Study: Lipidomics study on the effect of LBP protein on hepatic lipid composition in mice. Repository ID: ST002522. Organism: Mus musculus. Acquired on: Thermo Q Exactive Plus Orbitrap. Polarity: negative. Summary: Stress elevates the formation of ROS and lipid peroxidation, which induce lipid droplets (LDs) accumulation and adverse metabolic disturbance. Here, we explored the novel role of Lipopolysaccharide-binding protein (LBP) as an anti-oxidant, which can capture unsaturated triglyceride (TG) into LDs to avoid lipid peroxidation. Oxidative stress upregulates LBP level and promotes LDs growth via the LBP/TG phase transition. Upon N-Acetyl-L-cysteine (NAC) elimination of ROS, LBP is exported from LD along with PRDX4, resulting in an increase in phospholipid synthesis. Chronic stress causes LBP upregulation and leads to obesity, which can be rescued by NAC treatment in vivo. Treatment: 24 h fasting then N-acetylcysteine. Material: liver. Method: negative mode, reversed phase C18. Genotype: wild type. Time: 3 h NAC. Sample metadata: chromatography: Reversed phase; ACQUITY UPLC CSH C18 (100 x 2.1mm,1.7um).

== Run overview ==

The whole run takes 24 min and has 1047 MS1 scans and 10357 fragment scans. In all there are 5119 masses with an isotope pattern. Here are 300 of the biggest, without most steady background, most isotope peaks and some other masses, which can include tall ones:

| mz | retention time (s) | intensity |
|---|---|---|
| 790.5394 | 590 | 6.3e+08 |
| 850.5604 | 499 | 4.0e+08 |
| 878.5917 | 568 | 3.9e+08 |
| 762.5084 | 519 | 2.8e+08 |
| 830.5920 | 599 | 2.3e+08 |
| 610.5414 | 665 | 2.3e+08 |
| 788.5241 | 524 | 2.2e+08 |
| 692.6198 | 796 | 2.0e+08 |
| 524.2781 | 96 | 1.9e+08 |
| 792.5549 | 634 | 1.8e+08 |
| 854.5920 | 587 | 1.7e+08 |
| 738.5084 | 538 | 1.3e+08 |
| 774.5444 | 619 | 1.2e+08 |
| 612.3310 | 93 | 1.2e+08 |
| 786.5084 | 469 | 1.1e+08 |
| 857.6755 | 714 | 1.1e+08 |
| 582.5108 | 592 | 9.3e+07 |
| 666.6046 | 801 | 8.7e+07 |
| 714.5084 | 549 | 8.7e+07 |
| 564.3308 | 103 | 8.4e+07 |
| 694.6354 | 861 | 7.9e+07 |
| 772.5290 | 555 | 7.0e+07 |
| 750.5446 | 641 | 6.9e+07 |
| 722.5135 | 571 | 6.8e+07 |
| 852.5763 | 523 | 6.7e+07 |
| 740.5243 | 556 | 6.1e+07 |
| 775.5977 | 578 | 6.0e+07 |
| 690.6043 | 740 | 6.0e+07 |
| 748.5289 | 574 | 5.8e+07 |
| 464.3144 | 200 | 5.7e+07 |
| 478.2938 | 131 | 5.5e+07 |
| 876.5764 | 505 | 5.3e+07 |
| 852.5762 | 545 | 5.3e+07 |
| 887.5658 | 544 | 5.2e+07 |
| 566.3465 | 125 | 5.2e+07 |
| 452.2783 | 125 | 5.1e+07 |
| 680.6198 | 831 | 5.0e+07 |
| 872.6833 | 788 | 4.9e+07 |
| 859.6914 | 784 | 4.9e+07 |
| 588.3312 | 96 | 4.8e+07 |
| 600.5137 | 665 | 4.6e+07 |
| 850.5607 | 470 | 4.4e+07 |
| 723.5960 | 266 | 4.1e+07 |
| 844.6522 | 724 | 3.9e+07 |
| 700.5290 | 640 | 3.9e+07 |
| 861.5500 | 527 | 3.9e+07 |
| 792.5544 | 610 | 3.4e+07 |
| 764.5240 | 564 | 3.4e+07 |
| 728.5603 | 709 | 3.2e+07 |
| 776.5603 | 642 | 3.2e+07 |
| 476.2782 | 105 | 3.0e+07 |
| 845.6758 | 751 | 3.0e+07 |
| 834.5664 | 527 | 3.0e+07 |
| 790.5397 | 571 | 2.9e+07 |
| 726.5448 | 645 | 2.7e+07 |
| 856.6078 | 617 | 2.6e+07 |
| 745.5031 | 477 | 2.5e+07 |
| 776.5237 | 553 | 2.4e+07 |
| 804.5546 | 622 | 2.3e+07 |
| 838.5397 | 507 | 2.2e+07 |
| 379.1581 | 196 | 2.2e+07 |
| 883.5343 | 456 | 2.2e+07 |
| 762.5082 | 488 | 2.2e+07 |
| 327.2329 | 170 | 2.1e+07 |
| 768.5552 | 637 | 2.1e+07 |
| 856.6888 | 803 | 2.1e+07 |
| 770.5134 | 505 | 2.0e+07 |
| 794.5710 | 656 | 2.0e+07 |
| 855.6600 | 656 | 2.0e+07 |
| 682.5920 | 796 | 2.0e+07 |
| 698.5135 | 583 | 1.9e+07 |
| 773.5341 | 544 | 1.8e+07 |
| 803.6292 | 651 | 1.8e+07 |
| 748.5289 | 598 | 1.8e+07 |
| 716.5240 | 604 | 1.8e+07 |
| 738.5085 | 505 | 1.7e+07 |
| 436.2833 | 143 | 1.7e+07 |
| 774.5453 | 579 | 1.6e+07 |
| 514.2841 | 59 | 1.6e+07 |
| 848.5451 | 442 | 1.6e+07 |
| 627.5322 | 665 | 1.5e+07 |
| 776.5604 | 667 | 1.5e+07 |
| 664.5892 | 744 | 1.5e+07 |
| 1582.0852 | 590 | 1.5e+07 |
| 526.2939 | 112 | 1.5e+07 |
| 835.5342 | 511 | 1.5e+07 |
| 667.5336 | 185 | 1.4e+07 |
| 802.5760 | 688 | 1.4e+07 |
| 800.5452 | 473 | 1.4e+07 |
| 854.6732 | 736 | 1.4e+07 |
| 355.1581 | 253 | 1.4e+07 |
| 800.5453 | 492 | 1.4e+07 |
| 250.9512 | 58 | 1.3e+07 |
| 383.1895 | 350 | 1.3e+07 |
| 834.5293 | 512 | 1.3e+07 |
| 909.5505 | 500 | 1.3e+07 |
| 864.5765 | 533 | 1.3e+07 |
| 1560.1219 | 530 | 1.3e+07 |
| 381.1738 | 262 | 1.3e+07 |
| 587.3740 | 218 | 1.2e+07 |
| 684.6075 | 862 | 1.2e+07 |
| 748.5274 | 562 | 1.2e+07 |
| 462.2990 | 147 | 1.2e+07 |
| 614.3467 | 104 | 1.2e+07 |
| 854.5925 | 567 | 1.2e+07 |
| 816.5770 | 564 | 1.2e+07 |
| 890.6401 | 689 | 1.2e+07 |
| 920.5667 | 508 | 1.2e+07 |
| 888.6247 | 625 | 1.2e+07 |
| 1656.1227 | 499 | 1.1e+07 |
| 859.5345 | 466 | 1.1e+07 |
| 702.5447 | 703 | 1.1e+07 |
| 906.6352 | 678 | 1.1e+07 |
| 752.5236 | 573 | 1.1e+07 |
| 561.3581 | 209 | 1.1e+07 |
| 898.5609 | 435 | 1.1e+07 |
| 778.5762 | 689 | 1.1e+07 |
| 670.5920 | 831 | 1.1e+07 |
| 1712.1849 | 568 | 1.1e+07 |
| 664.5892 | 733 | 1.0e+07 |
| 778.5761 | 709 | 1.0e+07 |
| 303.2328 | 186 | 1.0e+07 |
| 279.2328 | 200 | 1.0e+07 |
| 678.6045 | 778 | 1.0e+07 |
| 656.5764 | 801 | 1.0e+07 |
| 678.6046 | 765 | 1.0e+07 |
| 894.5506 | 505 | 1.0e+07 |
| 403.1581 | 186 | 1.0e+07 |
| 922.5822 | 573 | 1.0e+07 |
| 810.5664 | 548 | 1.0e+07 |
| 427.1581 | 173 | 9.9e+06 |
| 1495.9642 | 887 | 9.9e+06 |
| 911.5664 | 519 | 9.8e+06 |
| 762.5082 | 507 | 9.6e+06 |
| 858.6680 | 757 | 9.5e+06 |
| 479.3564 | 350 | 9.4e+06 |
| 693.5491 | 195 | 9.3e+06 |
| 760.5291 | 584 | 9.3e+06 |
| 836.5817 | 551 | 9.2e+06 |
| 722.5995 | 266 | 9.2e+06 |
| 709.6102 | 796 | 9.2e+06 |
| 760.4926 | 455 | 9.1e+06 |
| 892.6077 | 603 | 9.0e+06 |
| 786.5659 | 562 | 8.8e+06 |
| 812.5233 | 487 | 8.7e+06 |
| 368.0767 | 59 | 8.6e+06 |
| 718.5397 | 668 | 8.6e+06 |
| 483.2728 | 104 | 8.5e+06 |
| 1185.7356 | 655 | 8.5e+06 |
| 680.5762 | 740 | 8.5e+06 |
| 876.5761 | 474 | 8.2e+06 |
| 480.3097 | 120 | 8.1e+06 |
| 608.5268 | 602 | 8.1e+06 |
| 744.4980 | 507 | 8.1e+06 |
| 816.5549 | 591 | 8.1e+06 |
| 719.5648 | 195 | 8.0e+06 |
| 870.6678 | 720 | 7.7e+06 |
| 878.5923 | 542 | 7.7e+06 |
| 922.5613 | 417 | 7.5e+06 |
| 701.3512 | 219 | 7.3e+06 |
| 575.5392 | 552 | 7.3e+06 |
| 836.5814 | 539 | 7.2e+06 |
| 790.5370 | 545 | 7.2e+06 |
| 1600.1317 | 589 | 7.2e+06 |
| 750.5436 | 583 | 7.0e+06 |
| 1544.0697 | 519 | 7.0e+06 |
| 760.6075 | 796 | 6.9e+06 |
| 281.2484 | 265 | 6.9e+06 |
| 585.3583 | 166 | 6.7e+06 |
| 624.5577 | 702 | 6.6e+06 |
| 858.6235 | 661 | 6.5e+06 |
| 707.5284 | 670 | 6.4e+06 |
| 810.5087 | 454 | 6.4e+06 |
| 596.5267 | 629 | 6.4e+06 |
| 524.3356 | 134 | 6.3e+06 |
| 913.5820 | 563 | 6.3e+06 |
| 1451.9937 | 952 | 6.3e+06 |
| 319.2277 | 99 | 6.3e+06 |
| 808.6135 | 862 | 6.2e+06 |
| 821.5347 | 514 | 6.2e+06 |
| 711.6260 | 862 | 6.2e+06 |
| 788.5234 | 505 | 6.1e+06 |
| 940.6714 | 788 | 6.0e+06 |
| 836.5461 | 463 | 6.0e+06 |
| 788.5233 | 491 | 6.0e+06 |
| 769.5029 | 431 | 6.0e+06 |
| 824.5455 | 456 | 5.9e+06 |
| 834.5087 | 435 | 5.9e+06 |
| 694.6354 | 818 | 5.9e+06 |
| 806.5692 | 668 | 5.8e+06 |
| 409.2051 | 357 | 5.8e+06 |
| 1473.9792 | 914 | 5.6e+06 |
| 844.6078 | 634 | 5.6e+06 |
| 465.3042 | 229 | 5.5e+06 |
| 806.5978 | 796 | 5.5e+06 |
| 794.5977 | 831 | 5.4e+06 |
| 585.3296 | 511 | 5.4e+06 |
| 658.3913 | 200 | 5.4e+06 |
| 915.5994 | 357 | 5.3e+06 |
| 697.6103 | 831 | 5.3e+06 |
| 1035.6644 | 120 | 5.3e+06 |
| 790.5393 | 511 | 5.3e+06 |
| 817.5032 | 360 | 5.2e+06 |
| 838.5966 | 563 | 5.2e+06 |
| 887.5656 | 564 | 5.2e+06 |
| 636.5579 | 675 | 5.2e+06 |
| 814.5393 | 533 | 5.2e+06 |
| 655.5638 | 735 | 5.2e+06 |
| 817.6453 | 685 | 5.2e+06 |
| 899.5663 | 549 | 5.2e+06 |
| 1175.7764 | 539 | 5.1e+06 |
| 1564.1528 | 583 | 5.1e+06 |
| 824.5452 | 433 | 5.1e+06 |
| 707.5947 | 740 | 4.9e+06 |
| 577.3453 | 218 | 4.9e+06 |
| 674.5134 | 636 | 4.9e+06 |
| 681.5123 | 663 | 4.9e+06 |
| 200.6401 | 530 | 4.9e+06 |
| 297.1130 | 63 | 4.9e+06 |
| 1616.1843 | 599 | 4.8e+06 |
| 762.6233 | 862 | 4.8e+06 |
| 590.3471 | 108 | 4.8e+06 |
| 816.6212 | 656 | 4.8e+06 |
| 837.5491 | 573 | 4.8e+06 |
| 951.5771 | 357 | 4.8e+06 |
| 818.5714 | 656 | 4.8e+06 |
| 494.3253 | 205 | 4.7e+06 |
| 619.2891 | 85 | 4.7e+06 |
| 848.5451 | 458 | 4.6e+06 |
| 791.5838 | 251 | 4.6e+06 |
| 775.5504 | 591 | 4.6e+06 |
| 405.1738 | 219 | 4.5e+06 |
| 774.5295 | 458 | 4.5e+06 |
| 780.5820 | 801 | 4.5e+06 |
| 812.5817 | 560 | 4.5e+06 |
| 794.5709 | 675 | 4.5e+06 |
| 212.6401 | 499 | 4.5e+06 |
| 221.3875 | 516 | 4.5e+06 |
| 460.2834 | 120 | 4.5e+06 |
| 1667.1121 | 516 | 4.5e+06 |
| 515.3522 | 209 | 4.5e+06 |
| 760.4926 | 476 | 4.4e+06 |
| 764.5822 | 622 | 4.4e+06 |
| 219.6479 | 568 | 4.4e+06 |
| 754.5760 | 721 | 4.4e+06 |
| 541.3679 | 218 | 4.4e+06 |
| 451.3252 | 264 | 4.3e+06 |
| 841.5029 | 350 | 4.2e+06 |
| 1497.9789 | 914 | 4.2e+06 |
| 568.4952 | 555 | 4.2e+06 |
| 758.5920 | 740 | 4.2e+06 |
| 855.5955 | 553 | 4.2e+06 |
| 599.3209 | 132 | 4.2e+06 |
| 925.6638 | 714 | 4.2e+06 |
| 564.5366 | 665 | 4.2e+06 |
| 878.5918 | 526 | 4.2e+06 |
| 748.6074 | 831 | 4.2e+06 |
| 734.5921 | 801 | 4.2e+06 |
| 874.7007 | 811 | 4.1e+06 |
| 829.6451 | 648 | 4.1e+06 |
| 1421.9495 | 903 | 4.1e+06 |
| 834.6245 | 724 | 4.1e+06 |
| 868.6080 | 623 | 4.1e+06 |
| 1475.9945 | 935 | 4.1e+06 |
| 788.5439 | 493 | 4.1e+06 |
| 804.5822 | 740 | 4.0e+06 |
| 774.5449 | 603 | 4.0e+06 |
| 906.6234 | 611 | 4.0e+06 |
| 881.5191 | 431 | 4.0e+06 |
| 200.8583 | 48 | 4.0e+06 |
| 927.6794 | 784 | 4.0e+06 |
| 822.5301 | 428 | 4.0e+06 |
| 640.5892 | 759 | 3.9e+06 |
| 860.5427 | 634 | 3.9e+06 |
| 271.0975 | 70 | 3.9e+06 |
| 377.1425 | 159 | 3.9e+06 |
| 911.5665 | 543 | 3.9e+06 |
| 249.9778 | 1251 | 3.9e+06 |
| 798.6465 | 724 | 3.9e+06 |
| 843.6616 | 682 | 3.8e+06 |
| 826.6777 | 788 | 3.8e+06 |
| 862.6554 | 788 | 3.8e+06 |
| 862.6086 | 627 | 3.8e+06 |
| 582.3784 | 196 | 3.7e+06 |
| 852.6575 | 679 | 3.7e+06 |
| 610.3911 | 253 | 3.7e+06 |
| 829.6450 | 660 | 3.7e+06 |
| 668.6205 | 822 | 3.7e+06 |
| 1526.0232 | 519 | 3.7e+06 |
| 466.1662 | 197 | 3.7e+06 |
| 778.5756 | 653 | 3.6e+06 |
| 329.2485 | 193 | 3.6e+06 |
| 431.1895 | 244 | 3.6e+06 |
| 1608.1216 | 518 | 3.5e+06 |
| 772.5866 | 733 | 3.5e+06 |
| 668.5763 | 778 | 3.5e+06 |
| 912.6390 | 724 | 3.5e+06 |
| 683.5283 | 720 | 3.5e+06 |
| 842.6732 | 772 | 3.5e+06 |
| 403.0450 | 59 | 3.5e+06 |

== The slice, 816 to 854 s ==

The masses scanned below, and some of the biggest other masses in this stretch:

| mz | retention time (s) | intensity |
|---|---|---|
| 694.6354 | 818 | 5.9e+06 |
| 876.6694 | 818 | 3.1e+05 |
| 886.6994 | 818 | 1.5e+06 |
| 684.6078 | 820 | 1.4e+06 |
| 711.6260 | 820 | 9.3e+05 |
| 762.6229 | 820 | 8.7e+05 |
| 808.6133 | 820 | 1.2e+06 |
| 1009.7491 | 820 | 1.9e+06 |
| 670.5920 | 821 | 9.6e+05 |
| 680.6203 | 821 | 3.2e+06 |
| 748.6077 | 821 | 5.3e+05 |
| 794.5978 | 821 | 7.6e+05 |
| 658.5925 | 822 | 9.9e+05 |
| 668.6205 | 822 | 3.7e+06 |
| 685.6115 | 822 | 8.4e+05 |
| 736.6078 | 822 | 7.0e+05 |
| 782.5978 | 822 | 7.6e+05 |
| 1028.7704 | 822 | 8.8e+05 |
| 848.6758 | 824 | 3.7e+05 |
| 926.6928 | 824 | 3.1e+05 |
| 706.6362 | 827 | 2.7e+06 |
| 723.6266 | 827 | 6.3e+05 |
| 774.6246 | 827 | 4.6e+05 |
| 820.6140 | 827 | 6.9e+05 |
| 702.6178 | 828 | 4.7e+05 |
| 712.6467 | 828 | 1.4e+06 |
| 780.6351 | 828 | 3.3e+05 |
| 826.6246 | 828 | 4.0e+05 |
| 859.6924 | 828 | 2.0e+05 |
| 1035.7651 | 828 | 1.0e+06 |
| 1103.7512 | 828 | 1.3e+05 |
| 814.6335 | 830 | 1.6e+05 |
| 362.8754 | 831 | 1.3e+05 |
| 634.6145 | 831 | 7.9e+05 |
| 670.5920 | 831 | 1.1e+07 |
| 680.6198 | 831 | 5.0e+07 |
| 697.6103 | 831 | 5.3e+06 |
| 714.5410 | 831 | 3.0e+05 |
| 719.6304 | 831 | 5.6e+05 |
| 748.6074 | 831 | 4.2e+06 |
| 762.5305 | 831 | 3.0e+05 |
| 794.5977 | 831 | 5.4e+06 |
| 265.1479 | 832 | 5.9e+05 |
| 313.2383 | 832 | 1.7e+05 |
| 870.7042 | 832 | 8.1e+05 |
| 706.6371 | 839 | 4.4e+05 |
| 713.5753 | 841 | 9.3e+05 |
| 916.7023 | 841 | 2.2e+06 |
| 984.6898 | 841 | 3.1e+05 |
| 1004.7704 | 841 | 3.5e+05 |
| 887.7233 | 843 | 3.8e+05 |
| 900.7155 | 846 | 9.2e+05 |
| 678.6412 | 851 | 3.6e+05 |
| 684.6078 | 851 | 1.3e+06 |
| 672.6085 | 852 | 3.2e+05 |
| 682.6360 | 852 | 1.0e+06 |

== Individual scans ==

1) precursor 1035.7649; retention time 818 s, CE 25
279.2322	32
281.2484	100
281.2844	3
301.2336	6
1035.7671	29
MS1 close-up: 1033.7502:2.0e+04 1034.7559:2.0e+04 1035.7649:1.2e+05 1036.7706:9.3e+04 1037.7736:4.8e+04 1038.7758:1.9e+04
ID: Likely formula C60H109O11P ([M-H]-, ion C60H108O11P-).
Assigned peaks:
- 1035.7671 C60H108O11P- precursor
- 281.2484 C18H33O2-
- 279.2322 C18H31O2-

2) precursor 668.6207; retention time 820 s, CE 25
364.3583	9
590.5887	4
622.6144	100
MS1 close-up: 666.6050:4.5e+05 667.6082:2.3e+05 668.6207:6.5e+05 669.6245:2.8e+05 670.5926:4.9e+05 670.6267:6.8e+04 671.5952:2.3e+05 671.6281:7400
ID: Composition C41H82NO5-; not identified further. Likely class: Sphingolipids.
Assigned peaks:
- 622.6144 C40H80NO3- (CH2O2 lost)
- 364.3583 C24H46NO-

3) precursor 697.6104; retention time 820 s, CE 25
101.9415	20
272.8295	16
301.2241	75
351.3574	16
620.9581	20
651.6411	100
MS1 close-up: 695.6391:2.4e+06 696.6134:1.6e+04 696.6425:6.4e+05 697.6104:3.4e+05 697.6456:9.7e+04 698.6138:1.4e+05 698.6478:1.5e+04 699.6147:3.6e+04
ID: Reads as inorganic or metal-containing ion.

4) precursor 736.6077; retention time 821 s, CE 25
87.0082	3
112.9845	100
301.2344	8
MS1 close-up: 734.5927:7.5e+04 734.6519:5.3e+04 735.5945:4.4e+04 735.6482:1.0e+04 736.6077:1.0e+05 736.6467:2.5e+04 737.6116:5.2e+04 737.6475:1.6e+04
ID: Appears at about the same time as scan 2, and the two masses fit one molecule, C40H81NO3, as [M+HCOO]- there and [M+HCOO+HCOONa]- here. So this ion is probably C42H83NNaO7-.
Assigned peaks:
- 112.9845 C2H2NaO4-

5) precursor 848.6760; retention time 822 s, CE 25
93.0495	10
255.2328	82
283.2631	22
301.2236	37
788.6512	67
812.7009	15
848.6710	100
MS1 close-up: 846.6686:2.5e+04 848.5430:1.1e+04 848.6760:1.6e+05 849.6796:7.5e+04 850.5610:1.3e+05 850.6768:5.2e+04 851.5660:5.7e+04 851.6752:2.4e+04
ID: Likely formula C46H94NO7P ([M+HCOO]-, ion C47H95NO9P-).
Assigned peaks:
- 848.6710 C47H95NO9P- precursor
- 788.6512 C45H91NO7P- (C2H4O2 lost)
- 283.2631 C18H35O2-
- 255.2328 C16H31O2-

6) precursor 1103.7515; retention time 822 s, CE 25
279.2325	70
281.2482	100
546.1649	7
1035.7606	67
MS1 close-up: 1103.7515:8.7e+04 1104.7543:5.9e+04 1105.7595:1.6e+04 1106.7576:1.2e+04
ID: Comes out with scan 1, and together they fit one molecule, C60H109O11P, as [M-H]- there and [M-H+HCOONa]- here. The ion is then C61H109NaO13P-.
Assigned peaks:
- 281.2482 C18H33O2-
- 279.2325 C18H31O2-

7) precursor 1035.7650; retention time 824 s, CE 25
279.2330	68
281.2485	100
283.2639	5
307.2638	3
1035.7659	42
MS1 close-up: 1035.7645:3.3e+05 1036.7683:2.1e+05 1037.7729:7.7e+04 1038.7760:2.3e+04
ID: Likely formula C60H109O11P ([M-H]-, ion C60H108O11P-).
Assigned peaks:
- 1035.7659 C60H108O11P- precursor
- 283.2639 C18H35O2-
- 281.2485 C18H33O2-
- 279.2330 C18H31O2-

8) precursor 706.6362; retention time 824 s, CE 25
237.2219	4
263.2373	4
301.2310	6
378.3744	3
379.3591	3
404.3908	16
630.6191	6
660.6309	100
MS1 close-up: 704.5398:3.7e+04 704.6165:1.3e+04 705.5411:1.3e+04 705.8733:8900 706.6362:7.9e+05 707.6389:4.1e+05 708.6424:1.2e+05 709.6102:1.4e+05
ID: Composition C44H84NO5-; not identified further.
Assigned peaks:
- 660.6309 C43H82NO3- (CH2O2 lost)
- 630.6191 C42H80NO2- (C2H4O3 lost)
- 263.2373 C18H31O-

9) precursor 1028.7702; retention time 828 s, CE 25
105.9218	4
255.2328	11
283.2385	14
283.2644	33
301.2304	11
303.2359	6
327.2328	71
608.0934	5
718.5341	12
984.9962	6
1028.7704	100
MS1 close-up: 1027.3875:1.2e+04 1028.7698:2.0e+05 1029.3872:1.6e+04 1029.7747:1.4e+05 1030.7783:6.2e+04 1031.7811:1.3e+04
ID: Likely formula C61H108NO9P ([M-H]-, ion C61H107NO9P-).
Chance of each structure for C61H108NO9P [M-H]-:
- CCC=CCC=CCC=CCC=CCC=CCC=CCCC(=O)OC(COC(=O)CCCCCCCCCCCCCCCCC)COP(=O)(O)OCCNC(=O)CCCCCCCCCCCCCCC (17%)
- CCC=CCC=CCC=CCC=CCC=CCC=CCCC(=O)OCC(COP(=O)(O)OCCNC(=O)CCCCCCCCCCCCCCC)OC(=O)CCCCCCCCCCCCCCCCC (14%)
- CCC=CCC=CCC=CCC=CCC=CCC=CCCC(=O)OC(COC(=O)CCCCCCCCCCCCCCC)COP(=O)(O)OCCNC(=O)CCCCCCCCCCCCCCCCC (5%)
- CCC=CCC=CCC=CCC=CCC=CCC=CCCC(=O)OCC(COP(=O)(O)OCCNC(=O)CCCCCCC)OC(=O)CCCCCCCCCCCCCCCCCCCCCCCCC (4%)
- not listed (60%)
Assigned peaks:
- 1028.7704 C61H107NO9P- precursor
- 327.2328 C22H31O2-
- 283.2644 C18H35O2-
- 255.2328 C16H31O2-

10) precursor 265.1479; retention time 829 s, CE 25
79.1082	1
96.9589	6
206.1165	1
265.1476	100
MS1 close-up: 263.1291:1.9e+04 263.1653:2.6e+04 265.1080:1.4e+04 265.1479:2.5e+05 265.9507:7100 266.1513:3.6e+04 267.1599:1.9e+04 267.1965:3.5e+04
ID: Ion formula probably C12H25O4S-.

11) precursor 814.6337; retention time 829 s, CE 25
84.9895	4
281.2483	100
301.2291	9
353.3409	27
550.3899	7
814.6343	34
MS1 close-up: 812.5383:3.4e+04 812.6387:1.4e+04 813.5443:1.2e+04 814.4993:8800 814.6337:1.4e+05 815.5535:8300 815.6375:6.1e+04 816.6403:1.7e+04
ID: Likely formula C46H90NO8P ([M-H]-, ion C46H89NO8P-). Likely class: Glycerophospholipids.
Assigned peaks:
- 814.6343 C46H89NO8P- precursor
- 281.2483 C18H33O2-

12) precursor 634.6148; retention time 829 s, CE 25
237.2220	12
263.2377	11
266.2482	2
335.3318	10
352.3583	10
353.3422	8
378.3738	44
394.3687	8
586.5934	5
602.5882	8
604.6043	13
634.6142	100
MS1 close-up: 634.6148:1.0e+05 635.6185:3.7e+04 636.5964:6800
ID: Composition C41H80NO3-; not identified further.
Assigned peaks:
- 634.6142 C41H80NO3- precursor
- 604.6043 C40H78NO2- (CH2O lost)
- 602.5882 C40H76NO2- (CH4O lost)
- 586.5934 C40H76NO- (CH4O2 lost)
- 394.3687 C25H48NO2-
- 378.3738 C25H48NO-
- 353.3422 C23H45O2-
- 352.3583 C23H46NO-
- 335.3318 C23H43O-
- 266.2482 C17H32NO-
- 263.2377 C18H31O-
- 237.2220 C16H29O-

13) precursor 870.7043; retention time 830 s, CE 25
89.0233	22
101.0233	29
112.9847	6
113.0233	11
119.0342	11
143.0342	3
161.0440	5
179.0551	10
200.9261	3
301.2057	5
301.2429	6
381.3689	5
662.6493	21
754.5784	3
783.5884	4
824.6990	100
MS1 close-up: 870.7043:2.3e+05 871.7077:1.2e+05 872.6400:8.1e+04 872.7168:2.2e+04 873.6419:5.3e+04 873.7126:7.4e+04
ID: Composition C50H96NO10-; not identified further.
Assigned peaks:
- 824.6990 C49H94NO8- (CH2O2 lost)
- 179.0551 C6H11O6-
- 119.0342 C4H7O4-

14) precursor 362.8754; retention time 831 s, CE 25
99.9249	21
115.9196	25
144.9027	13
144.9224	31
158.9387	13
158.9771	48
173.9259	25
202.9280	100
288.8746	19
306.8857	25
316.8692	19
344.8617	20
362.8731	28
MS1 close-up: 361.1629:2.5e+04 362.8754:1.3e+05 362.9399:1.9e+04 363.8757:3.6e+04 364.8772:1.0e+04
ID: Reads as inorganic or metal-containing ion.

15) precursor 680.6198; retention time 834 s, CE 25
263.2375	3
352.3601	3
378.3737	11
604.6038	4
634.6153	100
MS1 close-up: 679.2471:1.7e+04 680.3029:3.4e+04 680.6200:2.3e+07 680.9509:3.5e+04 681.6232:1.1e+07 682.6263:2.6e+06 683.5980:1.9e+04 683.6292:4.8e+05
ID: Elutes with scan 12, and the two masses fit one molecule, C41H81NO3, as [M-H]- there and [M+HCOO]- here. So this ion is probably C42H82NO5-.
Assigned peaks:
- 634.6153 C41H80NO3- (CH2O2 lost)
- 604.6038 C40H78NO2- (C2H4O3 lost)
- 378.3737 C25H48NO-

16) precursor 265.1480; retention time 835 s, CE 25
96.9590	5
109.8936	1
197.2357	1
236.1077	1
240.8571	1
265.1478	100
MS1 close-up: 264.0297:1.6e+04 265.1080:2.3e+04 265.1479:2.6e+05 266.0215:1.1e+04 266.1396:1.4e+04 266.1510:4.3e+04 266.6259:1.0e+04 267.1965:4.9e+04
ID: Ion formula probably C12H25O4S-.

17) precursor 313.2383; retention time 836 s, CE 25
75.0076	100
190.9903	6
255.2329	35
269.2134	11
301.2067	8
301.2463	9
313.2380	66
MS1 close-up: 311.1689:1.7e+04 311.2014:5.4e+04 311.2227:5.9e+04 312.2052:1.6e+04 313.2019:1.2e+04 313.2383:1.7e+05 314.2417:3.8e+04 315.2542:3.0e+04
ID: Ion formula probably C18H33O4-. A better scan would help confirm this.

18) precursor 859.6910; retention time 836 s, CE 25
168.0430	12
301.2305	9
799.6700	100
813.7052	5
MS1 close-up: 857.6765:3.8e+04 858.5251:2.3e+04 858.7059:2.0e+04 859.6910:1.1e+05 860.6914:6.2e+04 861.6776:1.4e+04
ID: [M+HCOO]- of SM 42:1;O2, C47H95N2O6P (rule-based lipid annotation). Only the total of carbons and double bonds is known.
Assigned peaks:
- 799.6700 C46H92N2O6P- (C2H4O2 lost)
- 168.0430 C4H11NO4P-

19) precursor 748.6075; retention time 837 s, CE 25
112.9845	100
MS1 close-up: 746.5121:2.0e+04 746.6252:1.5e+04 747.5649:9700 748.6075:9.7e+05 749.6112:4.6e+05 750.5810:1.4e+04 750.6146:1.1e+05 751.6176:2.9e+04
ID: Appears at about the same time as scan 12, and the two masses fit one molecule, C41H81NO3, as [M-H]- there and [M+CF3COO]- here. From this scan alone: Composition C43H83NNaO7-; not identified further. This ion alone may not settle the call.
Assigned peaks:
- 112.9845 C2H2NaO4-

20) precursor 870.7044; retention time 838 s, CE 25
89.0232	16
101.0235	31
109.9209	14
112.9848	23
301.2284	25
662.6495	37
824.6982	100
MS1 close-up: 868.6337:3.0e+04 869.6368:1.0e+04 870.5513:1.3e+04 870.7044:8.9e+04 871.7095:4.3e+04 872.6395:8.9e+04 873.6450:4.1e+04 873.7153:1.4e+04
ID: Composition C50H96NO10-; not identified further.
Assigned peaks:
- 824.6982 C49H94NO8- (CH2O2 lost)
- 101.0235 C4H5O3-

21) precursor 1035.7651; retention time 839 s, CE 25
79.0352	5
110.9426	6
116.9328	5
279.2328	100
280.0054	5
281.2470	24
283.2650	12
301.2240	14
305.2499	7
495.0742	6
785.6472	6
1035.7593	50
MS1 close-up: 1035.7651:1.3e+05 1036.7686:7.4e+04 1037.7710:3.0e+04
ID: Likely formula C60H109O11P ([M-H]-, ion C60H108O11P-).
Assigned peaks:
- 1035.7593 C60H108O11P- precursor
- 279.2328 C18H31O2-

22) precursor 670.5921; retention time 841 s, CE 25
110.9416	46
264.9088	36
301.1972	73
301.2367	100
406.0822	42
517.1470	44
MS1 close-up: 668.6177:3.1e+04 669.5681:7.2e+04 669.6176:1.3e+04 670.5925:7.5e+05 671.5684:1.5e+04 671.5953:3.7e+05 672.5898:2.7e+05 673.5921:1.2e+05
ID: Appears at about the same time as scan 12, and the two masses fit one molecule, C41H81NO3, as [M-H]- there and [M+Cl]- here. That would make the ion C41H81ClNO3-.

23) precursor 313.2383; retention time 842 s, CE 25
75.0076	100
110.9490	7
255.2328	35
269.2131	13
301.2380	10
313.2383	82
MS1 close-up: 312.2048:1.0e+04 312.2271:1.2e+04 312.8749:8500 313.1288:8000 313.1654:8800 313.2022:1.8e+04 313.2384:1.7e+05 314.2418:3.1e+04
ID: Likely formula C18H34O4 ([M-H]-, ion C18H33O4-).

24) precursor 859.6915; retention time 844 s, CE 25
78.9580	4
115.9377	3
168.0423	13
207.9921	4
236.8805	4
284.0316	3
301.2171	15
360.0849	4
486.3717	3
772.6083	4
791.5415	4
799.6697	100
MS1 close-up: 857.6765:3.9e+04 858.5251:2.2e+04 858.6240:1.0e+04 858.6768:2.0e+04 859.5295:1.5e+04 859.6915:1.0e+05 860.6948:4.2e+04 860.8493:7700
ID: SM 42:1;O2, C47H95N2O6P, [M+HCOO]-; sphingomyelin by its class-specific fragments. Only the total of carbons and double bonds is known.
Assigned peaks:
- 799.6697 C46H92N2O6P- (C2H4O2 lost)
- 301.2171 C20H29O2-
- 168.0423 C4H11NO4P-

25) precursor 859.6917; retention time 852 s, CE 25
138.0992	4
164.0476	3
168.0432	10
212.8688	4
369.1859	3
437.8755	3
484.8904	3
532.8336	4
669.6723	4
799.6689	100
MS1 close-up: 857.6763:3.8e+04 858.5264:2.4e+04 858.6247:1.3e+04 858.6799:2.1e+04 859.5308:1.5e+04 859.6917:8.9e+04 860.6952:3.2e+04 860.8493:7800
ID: Fragments are those of a sphingomyelin. Mass fits SM 42:1;O2, C47H95N2O6P, as [M+HCOO]-. Only the total of carbons and double bonds is known.
Assigned peaks:
- 799.6689 C46H92N2O6P- (C2H4O2 lost)
- 168.0432 C4H11NO4P-

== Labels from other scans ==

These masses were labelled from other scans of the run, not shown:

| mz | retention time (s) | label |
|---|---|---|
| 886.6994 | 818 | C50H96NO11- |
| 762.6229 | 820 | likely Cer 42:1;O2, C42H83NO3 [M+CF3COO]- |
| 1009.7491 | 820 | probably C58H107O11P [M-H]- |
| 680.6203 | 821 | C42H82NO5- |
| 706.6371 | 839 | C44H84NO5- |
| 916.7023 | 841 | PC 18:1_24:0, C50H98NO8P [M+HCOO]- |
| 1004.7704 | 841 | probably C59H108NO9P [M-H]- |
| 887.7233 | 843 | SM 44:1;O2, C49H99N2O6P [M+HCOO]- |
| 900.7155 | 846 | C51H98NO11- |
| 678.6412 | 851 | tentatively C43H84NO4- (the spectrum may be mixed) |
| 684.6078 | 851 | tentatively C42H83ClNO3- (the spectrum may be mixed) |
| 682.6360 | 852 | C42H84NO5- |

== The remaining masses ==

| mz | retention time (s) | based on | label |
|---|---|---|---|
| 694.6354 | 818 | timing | probably [M+HCOO]- of the molecule that gives 762.6229 (likely Cer 42:1;O2) |
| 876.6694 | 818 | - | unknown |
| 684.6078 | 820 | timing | probably [M+Cl]- of the molecule that gives 762.6229 (likely Cer 42:1;O2) |
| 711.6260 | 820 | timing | probably [M+NO3]- of the molecule that gives 762.6229 (likely Cer 42:1;O2) |
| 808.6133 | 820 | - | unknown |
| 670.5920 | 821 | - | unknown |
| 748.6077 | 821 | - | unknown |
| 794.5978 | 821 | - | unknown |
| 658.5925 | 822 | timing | probably [M+Cl]- of the molecule that gives 668.6205 (C40H81NO3) |
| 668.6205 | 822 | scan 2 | C41H82NO5-, which with 658.5925, 685.6115 and 736.6078 fits [M+HCOO]- of C40H81NO3 |
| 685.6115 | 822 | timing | probably [M+NO3]- of the molecule that gives 668.6205 (C40H81NO3) |
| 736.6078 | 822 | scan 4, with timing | probably [M+HCOO+HCOONa]- of the molecule that gives 668.6205 (C40H81NO3) |
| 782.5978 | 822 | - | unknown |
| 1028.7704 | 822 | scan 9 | probably C61H108NO9P [M-H]- |
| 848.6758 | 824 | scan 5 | probably C46H94NO7P [M+HCOO]- |
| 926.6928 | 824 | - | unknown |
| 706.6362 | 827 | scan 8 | C44H84NO5-, which with 723.6266 and 774.6246 fits [M+HCOO]- of C43H83NO3 |
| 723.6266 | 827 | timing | probably [M+NO3]- of the molecule that gives 706.6362 (C43H83NO3) |
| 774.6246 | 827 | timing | probably [M+HCOO+HCOONa]- of the molecule that gives 706.6362 (C43H83NO3) |
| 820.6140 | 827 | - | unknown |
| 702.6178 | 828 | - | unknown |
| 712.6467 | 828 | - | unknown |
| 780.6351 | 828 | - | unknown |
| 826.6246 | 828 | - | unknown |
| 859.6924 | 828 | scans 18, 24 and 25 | SM 42:1;O2, C47H95N2O6P [M+HCOO]- |
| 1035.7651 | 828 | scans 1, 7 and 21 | probably C60H109O11P [M-H]- |
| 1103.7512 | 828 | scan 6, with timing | probably [M-H+HCOONa]- of the molecule that gives 1035.7651 (C60H109O11P) |
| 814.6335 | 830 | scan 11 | probably C46H90NO8P [M-H]- |
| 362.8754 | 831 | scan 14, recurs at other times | probably an inorganic or metal-containing ion (perhaps background, or a peak's tail) |
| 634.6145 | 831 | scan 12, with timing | probably [M-H]- of the molecule that gives 680.6198 (C41H81NO3) |
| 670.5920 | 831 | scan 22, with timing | probably [M+Cl]- of the molecule that gives 680.6198 (C41H81NO3) |
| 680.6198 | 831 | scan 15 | C42H82NO5-, which with 634.6145, 670.5920, 697.6103 and 748.6074 fits [M+HCOO]- of C41H81NO3 |
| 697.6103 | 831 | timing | probably [M+NO3]- of the molecule that gives 680.6198 (C41H81NO3) |
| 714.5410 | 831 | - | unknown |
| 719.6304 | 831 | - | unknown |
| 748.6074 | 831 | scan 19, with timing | probably [M+HCOO+HCOONa]- of the molecule that gives 680.6198 (C41H81NO3) |
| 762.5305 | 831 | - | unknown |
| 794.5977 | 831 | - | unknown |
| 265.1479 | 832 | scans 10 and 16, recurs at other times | tentatively C12H25O4S- (perhaps background, or a peak's tail) |
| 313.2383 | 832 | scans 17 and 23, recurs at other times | probably C18H34O4 [M-H]- (perhaps background, or a peak's tail) |
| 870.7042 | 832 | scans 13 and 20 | C50H96NO10- |
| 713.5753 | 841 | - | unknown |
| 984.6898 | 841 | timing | probably [M+HCOO+HCOONa]- of the molecule that gives 916.7023 (PC 18:1_24:0) |
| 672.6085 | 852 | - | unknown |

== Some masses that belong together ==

- At 820 s, 4 masses probably come from one molecule, likely Cer 42:1;O2 (C42H83NO3): 762.6229 [M+CF3COO]-, 694.6354 [M+HCOO]-, 684.6078 [M+Cl]- and 711.6260 [M+NO3]-.
- At 822 s, 4 masses probably come from one molecule, C40H81NO3: 668.6205 [M+HCOO]-, 658.5925 [M+Cl]-, 685.6115 [M+NO3]- and 736.6078 [M+HCOO+HCOONa]-.
- At 827 s, 3 masses probably come from one molecule, C43H83NO3: 706.6362 [M+HCOO]-, 723.6266 [M+NO3]- and 774.6246 [M+HCOO+HCOONa]-.
- At 828 s, 2 masses probably come from one molecule, C60H109O11P: 1035.7651 [M-H]- and 1103.7512 [M-H+HCOONa]-.
- At 831 s, 5 masses probably come from one molecule, C41H81NO3: 680.6198 [M+HCOO]-, 634.6145 [M-H]-, 670.5920 [M+Cl]-, 697.6103 [M+NO3]- and 748.6074 [M+HCOO+HCOONa]-.
- At 841 s, 2 masses probably come from one molecule, PC 18:1_24:0 (C50H98NO8P): 916.7023 [M+HCOO]- and 984.6898 [M+HCOO+HCOONa]-.